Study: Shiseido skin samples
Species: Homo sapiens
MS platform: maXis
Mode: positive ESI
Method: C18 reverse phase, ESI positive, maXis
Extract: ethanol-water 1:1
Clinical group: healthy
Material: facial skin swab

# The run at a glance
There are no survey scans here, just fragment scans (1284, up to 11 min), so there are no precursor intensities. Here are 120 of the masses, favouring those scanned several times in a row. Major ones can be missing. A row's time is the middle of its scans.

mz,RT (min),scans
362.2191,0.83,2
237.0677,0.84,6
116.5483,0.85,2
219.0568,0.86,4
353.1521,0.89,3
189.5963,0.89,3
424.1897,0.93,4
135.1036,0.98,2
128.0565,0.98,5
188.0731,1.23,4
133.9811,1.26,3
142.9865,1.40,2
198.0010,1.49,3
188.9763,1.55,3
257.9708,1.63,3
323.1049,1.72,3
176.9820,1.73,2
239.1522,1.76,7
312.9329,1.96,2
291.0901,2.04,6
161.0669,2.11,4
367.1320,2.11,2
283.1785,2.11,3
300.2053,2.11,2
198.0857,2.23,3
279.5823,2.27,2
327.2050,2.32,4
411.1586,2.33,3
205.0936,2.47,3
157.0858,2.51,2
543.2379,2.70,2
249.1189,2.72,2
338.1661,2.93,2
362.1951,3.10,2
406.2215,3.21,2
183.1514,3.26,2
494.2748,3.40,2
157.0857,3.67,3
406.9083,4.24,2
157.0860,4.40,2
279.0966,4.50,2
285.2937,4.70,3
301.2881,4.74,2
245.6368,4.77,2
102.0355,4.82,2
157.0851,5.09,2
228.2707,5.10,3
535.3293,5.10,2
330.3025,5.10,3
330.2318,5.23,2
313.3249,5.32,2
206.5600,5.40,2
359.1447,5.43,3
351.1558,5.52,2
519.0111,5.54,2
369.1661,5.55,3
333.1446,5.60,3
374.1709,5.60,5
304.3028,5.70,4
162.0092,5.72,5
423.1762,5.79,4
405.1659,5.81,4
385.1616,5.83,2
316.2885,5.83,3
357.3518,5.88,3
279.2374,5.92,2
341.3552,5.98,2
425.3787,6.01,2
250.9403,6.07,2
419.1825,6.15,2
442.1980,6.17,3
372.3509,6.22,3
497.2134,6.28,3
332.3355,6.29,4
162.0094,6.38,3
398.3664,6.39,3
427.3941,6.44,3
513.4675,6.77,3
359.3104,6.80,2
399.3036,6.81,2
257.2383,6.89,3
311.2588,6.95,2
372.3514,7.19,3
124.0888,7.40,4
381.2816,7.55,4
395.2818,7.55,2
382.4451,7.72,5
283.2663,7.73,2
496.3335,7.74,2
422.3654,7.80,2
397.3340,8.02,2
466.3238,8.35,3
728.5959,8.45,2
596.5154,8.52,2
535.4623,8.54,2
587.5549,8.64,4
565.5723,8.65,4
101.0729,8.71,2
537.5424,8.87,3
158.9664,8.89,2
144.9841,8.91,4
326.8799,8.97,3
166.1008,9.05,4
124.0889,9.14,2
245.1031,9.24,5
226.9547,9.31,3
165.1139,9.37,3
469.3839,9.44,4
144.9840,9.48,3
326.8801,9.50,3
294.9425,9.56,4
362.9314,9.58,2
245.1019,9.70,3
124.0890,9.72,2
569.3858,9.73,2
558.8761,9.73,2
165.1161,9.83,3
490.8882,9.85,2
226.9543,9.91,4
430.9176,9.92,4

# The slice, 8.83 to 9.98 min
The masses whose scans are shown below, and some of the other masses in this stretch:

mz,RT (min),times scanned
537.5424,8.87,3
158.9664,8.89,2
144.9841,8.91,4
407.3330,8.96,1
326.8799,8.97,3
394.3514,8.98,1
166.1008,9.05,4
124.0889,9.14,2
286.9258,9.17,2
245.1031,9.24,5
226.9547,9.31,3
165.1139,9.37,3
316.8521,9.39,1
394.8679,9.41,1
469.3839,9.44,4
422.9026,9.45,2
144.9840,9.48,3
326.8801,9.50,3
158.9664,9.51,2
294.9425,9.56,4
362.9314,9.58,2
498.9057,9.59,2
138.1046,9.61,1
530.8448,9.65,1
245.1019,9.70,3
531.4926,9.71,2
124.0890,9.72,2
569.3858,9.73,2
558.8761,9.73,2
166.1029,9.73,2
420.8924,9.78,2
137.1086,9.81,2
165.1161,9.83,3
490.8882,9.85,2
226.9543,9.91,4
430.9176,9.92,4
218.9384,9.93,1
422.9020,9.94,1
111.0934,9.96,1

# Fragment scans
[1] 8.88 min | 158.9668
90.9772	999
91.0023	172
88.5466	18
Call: Likely salt cluster ion. This scan alone may not settle the call.

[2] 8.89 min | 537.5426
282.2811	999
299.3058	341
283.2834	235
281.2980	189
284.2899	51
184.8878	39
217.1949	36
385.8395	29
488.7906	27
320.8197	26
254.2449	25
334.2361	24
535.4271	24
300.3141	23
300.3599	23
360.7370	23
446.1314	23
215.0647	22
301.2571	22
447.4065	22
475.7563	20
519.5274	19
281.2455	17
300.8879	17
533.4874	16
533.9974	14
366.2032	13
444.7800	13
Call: Tentatively N-[2-(hexadecanoylamino)ethyl]hexadecanamide, CCCCCCCCCCCCCCCC(=O)NCCNC(=O)CCCCCCCCCCCCCCC or a related isomer (C34H68N2O2, [M+H]+). Class: Fatty Acyls.
Peak formulas, by exact mass:
  299.3058: C18H39N2O+
  282.2811: C18H36NO+
  281.2980: C18H37N2+

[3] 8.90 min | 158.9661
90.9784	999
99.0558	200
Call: Likely salt cluster ion. This scan alone may not settle the call.

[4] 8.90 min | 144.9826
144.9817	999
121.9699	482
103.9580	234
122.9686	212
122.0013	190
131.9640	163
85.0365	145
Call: Probably not a sample metabolite as such: iron adduct ion, FeC3H7NO2+.

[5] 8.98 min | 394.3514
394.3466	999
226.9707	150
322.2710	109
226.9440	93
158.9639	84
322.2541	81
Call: Best ion formula, uncertain: C28H44N+. This scan alone may not settle the call.

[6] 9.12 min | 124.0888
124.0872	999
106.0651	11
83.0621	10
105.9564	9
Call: Best ion formula, uncertain: C6H10N3+.

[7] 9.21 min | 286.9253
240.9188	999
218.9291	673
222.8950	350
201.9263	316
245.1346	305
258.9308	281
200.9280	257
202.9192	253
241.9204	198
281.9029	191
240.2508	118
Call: Likely inorganic or metal-containing ion. This scan alone may not settle the call.

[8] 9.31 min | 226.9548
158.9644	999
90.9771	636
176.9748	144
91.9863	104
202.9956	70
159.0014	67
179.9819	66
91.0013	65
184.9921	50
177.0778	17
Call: Probably not a sample metabolite as such: salt cluster ion, C3HO4F3Na3+. This scan alone may not settle the call.

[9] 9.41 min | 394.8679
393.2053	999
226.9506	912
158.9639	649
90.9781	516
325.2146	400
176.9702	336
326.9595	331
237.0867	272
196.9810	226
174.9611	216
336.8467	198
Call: Likely inorganic or metal-containing ion.

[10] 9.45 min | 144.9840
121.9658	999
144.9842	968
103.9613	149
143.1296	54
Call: Best ion formula, uncertain: C5H2N2NaS+. Some main peaks are unassigned, so the spectrum may be mixed.

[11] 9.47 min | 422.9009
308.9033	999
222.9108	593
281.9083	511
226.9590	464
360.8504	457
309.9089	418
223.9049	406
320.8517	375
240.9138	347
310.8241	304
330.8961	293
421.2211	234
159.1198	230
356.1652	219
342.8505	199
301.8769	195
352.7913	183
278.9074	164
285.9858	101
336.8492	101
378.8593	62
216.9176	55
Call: Likely inorganic or metal-containing ion. This scan alone may not settle the call.

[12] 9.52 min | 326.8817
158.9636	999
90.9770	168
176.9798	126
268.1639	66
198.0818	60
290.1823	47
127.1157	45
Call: Likely inorganic or metal-containing ion. This scan alone may not settle the call.

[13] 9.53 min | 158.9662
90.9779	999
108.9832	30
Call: Likely salt cluster ion.

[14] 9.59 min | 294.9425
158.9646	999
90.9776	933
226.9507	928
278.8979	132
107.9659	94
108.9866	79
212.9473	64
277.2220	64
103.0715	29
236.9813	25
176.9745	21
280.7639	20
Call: Probably not a sample metabolite as such: salt cluster ion, C4O4F6Na3+.

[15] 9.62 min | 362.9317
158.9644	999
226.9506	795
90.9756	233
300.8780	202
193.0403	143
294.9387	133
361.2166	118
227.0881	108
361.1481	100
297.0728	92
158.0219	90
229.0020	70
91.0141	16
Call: Likely inorganic or metal-containing ion.

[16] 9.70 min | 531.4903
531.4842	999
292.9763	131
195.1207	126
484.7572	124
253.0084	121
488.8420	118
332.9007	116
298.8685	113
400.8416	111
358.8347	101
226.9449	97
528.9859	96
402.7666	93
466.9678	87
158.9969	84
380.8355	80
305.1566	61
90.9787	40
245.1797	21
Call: The ion is C32H64N2NaO2+. Another ion of the same compound would help confirm this.

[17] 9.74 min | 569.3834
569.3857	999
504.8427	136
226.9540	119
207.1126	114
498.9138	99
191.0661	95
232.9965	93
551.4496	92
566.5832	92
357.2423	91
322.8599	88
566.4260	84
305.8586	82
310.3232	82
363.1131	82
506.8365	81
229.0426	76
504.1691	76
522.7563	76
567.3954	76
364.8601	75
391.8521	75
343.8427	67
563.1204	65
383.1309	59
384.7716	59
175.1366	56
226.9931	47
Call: Best ion formula, uncertain: C33H54NaO6+. Another ion of the same compound would help confirm this.

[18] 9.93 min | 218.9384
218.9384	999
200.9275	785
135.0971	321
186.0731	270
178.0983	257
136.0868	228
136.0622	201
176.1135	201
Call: Likely inorganic or metal-containing ion. This scan alone may not settle the call.

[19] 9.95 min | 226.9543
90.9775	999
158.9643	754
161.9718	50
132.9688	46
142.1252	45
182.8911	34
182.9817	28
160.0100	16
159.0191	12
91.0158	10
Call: Likely salt cluster ion.

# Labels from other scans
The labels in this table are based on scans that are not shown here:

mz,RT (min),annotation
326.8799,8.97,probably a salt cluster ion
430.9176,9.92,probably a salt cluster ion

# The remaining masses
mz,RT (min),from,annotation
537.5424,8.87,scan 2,"tentatively N-[2-(hexadecanoylamino)ethyl]hexadecanamide or an isomer, C34H68N2O2 [M+H]+, usually a lab contaminant"
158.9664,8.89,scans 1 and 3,probably a salt cluster ion
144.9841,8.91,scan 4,probably an iron adduct ion
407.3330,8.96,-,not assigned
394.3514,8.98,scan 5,tentatively C28H44N+
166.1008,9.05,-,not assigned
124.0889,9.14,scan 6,tentatively C6H10N3+
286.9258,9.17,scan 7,probably an inorganic or metal-containing ion
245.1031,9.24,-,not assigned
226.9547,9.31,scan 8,probably a salt cluster ion
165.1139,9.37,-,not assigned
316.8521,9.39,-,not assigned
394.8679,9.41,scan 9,probably an inorganic or metal-containing ion
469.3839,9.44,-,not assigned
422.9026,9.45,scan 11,probably an inorganic or metal-containing ion
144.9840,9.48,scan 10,tentatively C5H2N2NaS+ (the spectrum may be mixed)
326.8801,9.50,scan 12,probably an inorganic or metal-containing ion
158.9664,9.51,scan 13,probably a salt cluster ion
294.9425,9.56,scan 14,probably a salt cluster ion
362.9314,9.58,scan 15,probably an inorganic or metal-containing ion
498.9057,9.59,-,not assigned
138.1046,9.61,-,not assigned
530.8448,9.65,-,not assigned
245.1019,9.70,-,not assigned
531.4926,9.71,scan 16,probably C32H64N2NaO2+
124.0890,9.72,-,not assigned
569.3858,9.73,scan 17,tentatively C33H54NaO6+
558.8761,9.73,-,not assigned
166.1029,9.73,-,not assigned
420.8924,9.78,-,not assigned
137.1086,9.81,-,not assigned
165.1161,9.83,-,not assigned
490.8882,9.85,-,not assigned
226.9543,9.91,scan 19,probably a salt cluster ion
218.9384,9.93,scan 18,probably an inorganic or metal-containing ion
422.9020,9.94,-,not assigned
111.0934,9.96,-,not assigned